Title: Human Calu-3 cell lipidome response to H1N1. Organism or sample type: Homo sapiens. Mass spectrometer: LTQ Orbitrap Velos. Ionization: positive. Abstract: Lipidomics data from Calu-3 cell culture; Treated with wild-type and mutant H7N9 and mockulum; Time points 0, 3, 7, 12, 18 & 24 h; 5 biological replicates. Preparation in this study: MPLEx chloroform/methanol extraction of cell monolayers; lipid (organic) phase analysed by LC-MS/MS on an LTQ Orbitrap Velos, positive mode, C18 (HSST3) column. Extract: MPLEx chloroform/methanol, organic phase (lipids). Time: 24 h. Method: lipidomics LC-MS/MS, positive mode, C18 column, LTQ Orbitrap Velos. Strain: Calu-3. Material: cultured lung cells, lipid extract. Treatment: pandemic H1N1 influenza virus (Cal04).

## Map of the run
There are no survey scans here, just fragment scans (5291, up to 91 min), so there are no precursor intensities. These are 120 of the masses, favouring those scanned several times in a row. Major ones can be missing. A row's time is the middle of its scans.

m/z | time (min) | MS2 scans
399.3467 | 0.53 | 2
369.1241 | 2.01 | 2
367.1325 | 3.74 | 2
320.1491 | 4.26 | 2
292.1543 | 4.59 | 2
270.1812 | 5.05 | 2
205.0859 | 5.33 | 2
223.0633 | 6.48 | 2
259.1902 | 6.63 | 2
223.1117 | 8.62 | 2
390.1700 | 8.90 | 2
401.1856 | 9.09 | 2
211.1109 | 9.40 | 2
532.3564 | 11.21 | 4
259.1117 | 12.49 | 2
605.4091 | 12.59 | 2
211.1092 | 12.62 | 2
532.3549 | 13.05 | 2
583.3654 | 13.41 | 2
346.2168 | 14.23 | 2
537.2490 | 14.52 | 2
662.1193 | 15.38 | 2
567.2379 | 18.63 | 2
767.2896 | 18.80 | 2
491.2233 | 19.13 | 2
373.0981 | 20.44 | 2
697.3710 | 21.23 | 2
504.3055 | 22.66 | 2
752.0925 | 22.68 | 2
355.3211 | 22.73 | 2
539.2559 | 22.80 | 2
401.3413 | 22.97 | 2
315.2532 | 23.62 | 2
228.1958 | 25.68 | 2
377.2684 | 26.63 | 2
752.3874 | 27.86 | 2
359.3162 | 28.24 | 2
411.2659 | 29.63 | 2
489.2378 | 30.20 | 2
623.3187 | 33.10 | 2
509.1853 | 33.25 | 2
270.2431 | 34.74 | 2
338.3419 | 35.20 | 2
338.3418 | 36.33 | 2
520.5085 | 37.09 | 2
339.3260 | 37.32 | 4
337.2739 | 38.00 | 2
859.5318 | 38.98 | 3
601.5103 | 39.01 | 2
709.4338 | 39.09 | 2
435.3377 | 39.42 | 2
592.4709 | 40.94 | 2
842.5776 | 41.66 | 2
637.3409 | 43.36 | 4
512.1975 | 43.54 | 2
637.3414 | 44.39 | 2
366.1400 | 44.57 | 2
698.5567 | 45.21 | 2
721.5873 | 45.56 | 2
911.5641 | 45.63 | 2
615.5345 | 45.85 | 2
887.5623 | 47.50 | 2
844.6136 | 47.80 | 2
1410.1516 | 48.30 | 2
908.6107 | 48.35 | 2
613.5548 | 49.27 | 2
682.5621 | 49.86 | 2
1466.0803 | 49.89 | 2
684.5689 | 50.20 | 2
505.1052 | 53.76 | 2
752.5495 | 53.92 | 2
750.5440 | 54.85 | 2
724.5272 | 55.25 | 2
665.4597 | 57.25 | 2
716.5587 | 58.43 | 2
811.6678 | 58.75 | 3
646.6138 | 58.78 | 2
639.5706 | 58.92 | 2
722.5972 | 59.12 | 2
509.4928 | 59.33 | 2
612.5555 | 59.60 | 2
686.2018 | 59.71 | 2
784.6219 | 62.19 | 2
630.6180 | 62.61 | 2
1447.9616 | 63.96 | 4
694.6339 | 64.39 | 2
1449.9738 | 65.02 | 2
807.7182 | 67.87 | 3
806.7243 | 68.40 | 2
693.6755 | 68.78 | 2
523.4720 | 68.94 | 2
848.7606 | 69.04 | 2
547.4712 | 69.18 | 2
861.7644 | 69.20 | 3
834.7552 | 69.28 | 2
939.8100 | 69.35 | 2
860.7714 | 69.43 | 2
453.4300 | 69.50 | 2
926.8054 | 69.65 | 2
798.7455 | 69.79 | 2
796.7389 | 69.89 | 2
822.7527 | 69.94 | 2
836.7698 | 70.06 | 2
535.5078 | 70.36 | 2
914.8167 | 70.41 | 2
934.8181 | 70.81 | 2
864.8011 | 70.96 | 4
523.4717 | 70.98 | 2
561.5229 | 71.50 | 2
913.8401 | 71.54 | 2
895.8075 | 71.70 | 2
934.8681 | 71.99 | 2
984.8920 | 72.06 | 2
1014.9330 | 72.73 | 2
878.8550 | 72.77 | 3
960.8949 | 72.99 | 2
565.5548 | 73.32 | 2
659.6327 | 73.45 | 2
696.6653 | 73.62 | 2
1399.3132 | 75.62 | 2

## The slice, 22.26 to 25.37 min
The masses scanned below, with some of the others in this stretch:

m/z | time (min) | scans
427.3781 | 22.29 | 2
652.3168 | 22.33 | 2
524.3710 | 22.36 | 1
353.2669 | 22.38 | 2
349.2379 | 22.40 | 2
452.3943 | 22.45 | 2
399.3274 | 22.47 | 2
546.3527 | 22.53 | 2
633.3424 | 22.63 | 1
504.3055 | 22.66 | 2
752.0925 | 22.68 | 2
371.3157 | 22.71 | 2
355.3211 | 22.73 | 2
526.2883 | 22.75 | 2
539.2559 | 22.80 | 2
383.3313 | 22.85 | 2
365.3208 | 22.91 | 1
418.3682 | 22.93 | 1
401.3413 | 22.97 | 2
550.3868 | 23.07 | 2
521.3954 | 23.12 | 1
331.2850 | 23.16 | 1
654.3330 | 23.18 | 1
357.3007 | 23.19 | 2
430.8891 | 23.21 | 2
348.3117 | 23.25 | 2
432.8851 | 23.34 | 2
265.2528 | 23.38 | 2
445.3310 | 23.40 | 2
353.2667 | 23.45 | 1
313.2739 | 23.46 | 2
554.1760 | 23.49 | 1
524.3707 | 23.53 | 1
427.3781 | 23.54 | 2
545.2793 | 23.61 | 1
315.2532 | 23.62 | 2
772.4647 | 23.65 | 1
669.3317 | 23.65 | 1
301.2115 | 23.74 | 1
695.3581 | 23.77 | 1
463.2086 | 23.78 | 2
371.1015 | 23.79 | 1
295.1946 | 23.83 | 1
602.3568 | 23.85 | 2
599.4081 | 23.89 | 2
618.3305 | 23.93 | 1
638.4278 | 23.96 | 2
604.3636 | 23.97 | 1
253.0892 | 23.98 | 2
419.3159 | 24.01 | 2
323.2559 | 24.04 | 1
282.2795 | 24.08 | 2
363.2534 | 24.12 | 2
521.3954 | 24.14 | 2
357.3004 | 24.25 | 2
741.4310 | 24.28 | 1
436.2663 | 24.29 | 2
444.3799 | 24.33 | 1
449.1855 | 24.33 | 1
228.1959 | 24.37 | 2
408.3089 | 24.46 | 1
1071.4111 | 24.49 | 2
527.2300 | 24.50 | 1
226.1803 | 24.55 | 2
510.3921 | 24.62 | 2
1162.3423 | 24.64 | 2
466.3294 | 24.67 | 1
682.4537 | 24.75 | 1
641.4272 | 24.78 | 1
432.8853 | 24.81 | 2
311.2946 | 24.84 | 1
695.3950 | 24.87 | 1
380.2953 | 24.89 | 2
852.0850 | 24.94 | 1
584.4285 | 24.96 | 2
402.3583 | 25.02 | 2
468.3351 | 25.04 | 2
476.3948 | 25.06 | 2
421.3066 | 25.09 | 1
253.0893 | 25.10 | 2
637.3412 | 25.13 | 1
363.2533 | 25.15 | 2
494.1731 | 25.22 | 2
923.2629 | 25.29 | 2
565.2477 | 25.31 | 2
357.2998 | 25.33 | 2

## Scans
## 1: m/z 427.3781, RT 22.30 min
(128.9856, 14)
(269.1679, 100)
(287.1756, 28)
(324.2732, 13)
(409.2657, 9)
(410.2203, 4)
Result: Ion formula C26H51O4+; adduct and structure open. This scan alone may not settle the call. Some main peaks are unassigned, so the spectrum may be mixed.

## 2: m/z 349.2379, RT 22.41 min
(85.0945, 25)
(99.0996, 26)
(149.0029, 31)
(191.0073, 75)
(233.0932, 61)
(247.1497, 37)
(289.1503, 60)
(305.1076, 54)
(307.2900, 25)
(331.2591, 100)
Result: Tentative composition C21H33O4+. This scan alone may not settle the call. Some main peaks are unassigned, so the spectrum may be mixed.

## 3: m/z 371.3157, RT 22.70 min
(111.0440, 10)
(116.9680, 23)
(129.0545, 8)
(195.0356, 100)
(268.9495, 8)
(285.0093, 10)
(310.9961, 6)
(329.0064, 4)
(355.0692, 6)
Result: Tentative composition C22H43O4+. Some main peaks are unassigned, so the spectrum may be mixed.

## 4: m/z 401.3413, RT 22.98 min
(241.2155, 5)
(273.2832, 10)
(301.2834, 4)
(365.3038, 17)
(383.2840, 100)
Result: Ion formula C27H45O2+; adduct and structure open. This scan alone may not settle the call. Some main peaks are unassigned, so the spectrum may be mixed.

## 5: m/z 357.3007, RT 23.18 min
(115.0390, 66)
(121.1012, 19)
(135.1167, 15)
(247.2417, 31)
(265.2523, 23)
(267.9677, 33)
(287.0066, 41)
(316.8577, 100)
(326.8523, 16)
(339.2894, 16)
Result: C21H41O4+; most likely C21H40O4 as [M+H]+. No structure assigned.

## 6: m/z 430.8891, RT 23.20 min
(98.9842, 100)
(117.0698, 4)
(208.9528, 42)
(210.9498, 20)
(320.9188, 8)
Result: Likely inorganic or metal-containing ion.

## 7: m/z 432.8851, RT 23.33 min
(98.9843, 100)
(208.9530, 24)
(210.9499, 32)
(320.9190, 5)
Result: Likely inorganic or metal-containing ion.

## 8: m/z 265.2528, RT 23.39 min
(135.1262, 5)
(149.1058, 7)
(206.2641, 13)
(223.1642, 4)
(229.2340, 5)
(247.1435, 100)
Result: Ion formula C18H33O+; adduct and structure open. This scan alone may not settle the call. Some main peaks are unassigned, so the spectrum may be mixed.

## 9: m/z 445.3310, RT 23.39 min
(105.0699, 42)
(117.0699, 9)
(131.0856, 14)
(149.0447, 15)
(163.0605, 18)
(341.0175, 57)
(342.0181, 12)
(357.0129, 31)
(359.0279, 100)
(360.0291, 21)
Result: Likely siloxane background ion.

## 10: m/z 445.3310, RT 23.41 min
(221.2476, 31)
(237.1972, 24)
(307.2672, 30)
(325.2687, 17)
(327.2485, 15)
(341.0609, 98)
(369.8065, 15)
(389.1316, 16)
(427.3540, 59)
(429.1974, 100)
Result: Likely siloxane background ion. This scan alone may not settle the call.

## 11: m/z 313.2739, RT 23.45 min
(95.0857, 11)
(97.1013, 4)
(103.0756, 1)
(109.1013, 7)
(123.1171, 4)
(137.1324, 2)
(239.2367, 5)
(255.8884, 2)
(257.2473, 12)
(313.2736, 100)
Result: Likely the lipid MG 16:0 (C19H38O4, [M+H-H2O]+).
Assigned peaks:
  95.0857 = C7H11+
  97.1013 = C7H13+
  103.0756 = C5H11O2+
  109.1013 = C8H13+
  123.1171 = C9H15+
  137.1324 = C10H17+
  239.2367 = C16H31O+
  257.2473 = C16H33O2+
  313.2736 = C19H37O3+ precursor

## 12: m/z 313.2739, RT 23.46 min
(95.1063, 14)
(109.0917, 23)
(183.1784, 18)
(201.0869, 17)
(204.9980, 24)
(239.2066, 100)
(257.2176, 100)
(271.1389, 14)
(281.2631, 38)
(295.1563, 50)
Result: Ion formula C19H37O3+; adduct and structure open. This scan alone may not settle the call. Some main peaks are unassigned, so the spectrum may be mixed.

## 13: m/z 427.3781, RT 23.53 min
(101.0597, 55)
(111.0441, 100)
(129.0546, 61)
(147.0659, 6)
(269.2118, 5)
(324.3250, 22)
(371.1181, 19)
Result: C26H51O4+; most likely C26H50O4 as [M+H]+. No structure assigned. Likely class: Fatty Acyls.
Structure candidates for C26H50O4 [M+H]+, most likely first:
  bis(8-methylnonyl) hexanedioate, CC(C)CCCCCCCOC(=O)CCCCC(=O)OCCCCCCCC(C)C, p=0.21
  didecyl hexanedioate, CCCCCCCCCCOC(=O)CCCCC(=O)OCCCCCCCCCC, p=0.08
  bis(5-methyl-2-propan-2-ylhexyl) hexanedioate, CC(C)CCC(COC(=O)CCCCC(=O)OCC(CCC(C)C)C(C)C)C(C)C, p=0.03
  other, p=0.68
Assigned peaks:
  101.0597 = C5H9O2+
  111.0441 = C6H7O2+
  129.0546 = C6H9O3+
  147.0659 = C6H11O4+
  269.2118 = C16H29O3+

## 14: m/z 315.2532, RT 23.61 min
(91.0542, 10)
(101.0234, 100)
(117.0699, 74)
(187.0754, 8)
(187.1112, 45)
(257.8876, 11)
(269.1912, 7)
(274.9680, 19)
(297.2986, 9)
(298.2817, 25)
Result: Fragments with one fitting formula: 101.0234 C4H5O3+, 91.0542 C7H7+. Formula: undetermined. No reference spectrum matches.

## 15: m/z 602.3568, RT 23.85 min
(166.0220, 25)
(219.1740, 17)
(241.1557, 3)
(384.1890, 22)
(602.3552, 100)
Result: [M+Na]+ of C34H49N3O5, probably Cn1c(=O)n(Cc2cc(C(C)(C)C)c(O)c(C(C)(C)C)c2)c(=O)n(Cc2cc(C(C)(C)C)c(O)c(C(C)(C)C)c2)c1=O. Likely class: Benzene and substituted derivatives.
Structure candidates for C34H49N3O5 [M+Na]+, most likely first:
  Cn1c(=O)n(Cc2cc(C(C)(C)C)c(O)c(C(C)(C)C)c2)c(=O)n(Cc2cc(C(C)(C)C)c(O)c(C(C)(C)C)c2)c1=O, p=0.77
  other, p=0.23
Assigned peaks:
  166.0220 = C4H5N3NaO3+
  219.1740 = C15H23O+
  384.1890 = C19H27N3NaO4+
  602.3552 = C34H49N3NaO5+ precursor

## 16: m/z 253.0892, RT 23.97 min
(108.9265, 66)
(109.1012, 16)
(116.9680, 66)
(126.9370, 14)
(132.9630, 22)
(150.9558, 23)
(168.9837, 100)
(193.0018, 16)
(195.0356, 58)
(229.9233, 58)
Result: Fragments with one fitting formula: 109.1012 C8H13+. Formula: undetermined. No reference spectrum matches.

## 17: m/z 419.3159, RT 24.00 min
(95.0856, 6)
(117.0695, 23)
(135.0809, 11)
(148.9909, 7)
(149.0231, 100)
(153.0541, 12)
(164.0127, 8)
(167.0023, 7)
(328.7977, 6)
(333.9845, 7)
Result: Tentative composition C26H43O4+. Likely class: Benzene and substituted derivatives.
Assigned peaks:
  95.0856 = C7H11+
  117.0695 = C9H9+
  135.0809 = C9H11O+
  149.0231 = C8H5O3+
  153.0541 = C8H9O3+

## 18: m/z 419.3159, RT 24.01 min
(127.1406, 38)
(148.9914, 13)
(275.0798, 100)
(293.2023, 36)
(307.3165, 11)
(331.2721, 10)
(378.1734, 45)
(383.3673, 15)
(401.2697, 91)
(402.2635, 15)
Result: Tentative composition C26H43O4+. This scan alone may not settle the call. Some main peaks are unassigned, so the spectrum may be mixed.

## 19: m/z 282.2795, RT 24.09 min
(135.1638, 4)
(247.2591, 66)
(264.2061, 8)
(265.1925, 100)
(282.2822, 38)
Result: Ion formula C18H36NO+; adduct and structure open. This scan alone may not settle the call. Some main peaks are unassigned, so the spectrum may be mixed.

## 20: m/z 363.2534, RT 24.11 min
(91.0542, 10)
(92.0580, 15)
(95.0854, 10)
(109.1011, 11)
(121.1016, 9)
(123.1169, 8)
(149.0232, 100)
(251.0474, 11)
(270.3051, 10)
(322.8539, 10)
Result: Tentative composition C22H35O4+. This scan alone may not settle the call.
Assigned peaks:
  91.0542 = C7H7+
  95.0854 = C7H11+
  109.1011 = C8H13+
  121.1016 = C9H13+
  123.1169 = C9H15+
  149.0232 = C8H5O3+

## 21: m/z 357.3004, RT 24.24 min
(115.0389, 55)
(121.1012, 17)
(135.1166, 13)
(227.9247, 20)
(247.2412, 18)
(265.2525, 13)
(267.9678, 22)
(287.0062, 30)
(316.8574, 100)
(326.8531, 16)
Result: C21H41O4+; most likely C21H40O4 as [M+H]+. No structure assigned.

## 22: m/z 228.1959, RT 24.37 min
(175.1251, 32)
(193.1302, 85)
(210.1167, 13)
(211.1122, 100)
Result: Tentative composition C13H26NO2+. This scan alone may not settle the call. Some main peaks are unassigned, so the spectrum may be mixed.

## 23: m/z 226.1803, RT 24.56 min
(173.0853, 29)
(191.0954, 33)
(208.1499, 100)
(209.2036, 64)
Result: Ion formula C13H24NO2+; adduct and structure open. This scan alone may not settle the call. Some main peaks are unassigned, so the spectrum may be mixed.

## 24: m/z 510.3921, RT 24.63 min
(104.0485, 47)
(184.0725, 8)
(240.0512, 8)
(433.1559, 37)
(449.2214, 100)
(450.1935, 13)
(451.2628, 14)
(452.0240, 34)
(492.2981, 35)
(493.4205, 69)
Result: Tentative composition C26H57NO6P+.

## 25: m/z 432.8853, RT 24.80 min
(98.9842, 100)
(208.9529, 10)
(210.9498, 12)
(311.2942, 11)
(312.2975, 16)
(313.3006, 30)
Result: Likely inorganic or metal-containing ion.

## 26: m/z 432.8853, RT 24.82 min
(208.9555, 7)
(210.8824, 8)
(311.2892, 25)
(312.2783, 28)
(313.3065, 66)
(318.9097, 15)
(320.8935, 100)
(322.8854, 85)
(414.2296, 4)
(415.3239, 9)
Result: Likely inorganic or metal-containing ion. This scan alone may not settle the call.

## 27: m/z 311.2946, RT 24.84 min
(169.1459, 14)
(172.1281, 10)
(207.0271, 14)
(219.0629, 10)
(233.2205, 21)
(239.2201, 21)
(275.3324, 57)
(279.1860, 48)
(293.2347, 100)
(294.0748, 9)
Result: Tentative composition C20H39O2+.

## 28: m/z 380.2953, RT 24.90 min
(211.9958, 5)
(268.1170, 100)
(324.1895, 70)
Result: Ion formula C26H38NO+; adduct and structure open. This scan alone may not settle the call.

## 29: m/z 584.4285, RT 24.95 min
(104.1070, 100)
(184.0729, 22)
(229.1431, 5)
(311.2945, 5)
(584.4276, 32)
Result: Candidate ion formulas, none certain: C29H63NO8P+, score 0.89; C34H59NNaO5+, score 0.11. The first would be C29H62NO8P as [M+H]+. Assuming C29H63NO8P+: assigned product ions: 311.2945 C20H39O2+, 229.1431 C12H21O4+, 184.0729 C5H15NO4P+, 104.1070 C5H14NO+. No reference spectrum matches.

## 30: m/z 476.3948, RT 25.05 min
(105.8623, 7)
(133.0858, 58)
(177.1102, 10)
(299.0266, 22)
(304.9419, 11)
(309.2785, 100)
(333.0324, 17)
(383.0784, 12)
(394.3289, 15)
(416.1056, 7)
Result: Ion formula C26H54NO6+; adduct and structure open. Some main peaks are unassigned, so the spectrum may be mixed.

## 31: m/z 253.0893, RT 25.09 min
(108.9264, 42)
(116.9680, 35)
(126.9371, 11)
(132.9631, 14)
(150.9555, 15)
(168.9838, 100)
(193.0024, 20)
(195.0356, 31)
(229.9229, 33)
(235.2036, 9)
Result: Formula: undetermined. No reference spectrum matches.

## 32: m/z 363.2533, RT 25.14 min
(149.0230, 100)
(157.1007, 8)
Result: C22H35O4+; most likely C22H34O4 as [M+H]+. No structure assigned. Likely class: Benzene and substituted derivatives.
Structure candidates for C22H34O4 [M+H]+, most likely first:
  Diisoheptyl phthalate, CC(C)CCCCOC(=O)c1ccccc1C(=O)OCCCCC(C)C, p=0.08
  Diheptyl phthalate, CCCCCCCOC(=O)c1ccccc1C(=O)OCCCCCCC, p=0.05
  other, p=0.87
Assigned peaks:
  149.0230 = C8H5O3+
  157.1007 = C12H13+

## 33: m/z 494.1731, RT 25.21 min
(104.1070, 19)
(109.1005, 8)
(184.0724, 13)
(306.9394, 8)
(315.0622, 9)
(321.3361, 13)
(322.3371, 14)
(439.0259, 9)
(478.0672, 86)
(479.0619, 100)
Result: Fragments with one fitting formula: 109.1005 C8H13+, 104.1070 C5H14NO+. Formula: undetermined. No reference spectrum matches.

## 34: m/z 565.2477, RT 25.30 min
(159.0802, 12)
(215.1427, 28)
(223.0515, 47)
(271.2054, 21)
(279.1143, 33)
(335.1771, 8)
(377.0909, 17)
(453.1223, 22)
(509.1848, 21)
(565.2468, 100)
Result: Tentative composition C29H43O7P2+.
Assigned peaks:
  159.0802 = C11H11O+
  215.1427 = C15H19O+
  223.0515 = C11H12O3P+
  271.2054 = C19H27O+
  279.1143 = C15H20O3P+
  335.1771 = C19H28O3P+
  377.0909 = C15H23O7P2+
  453.1223 = C21H27O7P2+
  509.1848 = C25H35O7P2+
  565.2468 = C29H43O7P2+ precursor

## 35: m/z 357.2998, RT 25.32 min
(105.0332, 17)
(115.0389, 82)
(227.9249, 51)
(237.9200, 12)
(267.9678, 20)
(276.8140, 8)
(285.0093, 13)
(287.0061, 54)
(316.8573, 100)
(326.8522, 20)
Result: Tentative composition C21H41O4+. Some main peaks are unassigned, so the spectrum may be mixed.

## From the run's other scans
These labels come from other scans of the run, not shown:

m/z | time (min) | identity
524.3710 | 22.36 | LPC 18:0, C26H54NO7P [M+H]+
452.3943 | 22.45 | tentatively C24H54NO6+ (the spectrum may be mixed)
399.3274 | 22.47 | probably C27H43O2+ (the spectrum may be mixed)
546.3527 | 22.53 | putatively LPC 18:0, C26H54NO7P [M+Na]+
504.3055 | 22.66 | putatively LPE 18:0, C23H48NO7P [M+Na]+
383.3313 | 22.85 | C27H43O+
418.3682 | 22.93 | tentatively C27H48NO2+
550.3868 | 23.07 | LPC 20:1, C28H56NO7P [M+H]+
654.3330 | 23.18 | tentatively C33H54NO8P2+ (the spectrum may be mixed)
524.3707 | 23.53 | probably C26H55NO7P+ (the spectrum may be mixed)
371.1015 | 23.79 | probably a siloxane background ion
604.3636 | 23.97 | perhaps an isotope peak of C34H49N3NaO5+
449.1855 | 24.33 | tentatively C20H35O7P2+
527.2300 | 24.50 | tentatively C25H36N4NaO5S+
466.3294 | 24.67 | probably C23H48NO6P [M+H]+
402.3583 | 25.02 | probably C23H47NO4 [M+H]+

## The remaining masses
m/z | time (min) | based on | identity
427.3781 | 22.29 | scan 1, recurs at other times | probably C26H51O4+ (the spectrum may be mixed) (perhaps background, or a peak's tail)
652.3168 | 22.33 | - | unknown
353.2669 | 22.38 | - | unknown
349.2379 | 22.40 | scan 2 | tentatively C21H33O4+ (the spectrum may be mixed)
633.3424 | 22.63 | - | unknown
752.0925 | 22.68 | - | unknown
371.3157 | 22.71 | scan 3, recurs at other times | tentatively C22H43O4+ (the spectrum may be mixed) (perhaps background, or a peak's tail)
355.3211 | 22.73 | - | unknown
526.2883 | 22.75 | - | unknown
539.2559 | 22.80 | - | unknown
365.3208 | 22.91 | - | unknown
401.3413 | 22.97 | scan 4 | probably C27H45O2+ (the spectrum may be mixed)
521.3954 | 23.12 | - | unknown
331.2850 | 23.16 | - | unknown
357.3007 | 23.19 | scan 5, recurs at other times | probably C21H40O4 [M+H]+ (perhaps background, or a peak's tail)
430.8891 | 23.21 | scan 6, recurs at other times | probably an inorganic or metal-containing ion (perhaps background, or a peak's tail)
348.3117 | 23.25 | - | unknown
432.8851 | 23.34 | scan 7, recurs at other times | probably an inorganic or metal-containing ion (perhaps background, or a peak's tail)
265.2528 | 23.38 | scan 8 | probably C18H33O+ (the spectrum may be mixed)
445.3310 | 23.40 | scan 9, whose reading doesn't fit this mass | unknown
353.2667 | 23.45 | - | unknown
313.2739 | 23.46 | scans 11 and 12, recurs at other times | likely MG 16:0, C19H38O4 [M+H-H2O]+ (perhaps background, or a peak's tail)
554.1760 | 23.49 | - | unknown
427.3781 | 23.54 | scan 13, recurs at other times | probably C26H50O4 [M+H]+ (perhaps background, or a peak's tail)
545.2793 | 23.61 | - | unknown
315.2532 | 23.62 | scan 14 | unknown
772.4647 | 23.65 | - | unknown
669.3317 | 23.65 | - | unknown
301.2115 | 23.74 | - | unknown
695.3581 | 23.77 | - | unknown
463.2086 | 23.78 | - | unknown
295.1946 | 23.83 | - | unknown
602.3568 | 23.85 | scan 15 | likely Cn1c(=O)n(Cc2cc(C(C)(C)C)c(O)c(C(C)(C)C)c2)c(=O)n(Cc2cc(C(C)(C)C)c(O)c(C(C)(C)C)c2)c1=O, C34H49N3O5 [M+Na]+, usually a lab contaminant
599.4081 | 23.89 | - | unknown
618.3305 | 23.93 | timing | probably [M+K]+ of the molecule that gives 602.3568 (C34H49N3O5), usually a lab contaminant
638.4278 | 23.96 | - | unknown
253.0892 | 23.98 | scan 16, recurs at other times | unknown (perhaps background, or a peak's tail)
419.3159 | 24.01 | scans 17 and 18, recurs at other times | tentatively C26H43O4+ (perhaps background, or a peak's tail)
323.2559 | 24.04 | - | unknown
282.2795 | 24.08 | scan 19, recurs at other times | probably C18H36NO+ (the spectrum may be mixed) (perhaps background, or a peak's tail)
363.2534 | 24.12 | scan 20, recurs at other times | tentatively C22H35O4+ (perhaps background, or a peak's tail)
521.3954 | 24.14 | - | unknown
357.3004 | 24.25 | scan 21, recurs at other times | probably C21H40O4 [M+H]+ (perhaps background, or a peak's tail)
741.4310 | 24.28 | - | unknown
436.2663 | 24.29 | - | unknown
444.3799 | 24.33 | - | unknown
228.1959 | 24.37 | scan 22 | tentatively C13H26NO2+ (the spectrum may be mixed)
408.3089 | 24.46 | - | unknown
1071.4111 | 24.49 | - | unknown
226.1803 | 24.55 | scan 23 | probably C13H24NO2+ (the spectrum may be mixed)
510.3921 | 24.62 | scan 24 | tentatively C26H57NO6P+
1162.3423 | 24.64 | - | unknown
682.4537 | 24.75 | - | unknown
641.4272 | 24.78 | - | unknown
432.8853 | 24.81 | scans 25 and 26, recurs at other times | probably an inorganic or metal-containing ion (perhaps background, or a peak's tail)
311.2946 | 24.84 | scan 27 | tentatively C20H39O2+
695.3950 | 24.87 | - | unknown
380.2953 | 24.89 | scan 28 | probably C26H38NO+
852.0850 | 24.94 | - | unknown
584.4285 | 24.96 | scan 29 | unknown
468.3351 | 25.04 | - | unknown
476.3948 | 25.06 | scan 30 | probably C26H54NO6+ (the spectrum may be mixed)
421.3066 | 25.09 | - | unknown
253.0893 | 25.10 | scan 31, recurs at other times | unknown (perhaps background, or a peak's tail)
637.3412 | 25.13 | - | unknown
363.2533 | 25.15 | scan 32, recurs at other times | probably C22H34O4 [M+H]+ (perhaps background, or a peak's tail)
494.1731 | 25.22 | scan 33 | unknown
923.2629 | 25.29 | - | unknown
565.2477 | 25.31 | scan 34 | tentatively C29H43O7P2+
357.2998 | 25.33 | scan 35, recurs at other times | tentatively C21H41O4+ (the spectrum may be mixed) (perhaps background, or a peak's tail)

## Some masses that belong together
- At 23.85 min, 2 masses probably come from one molecule, likely Cn1c(=O)n(Cc2cc(C(C)(C)C)c(O)c(C(C)(C)C)c2)c(=O)n(Cc2cc(C(C)(C)C)c(O)c(C(C)(C)C)c2)c1=O (C34H49N3O5), usually a lab contaminant: 602.3568 [M+Na]+ and 618.3305 [M+K]+.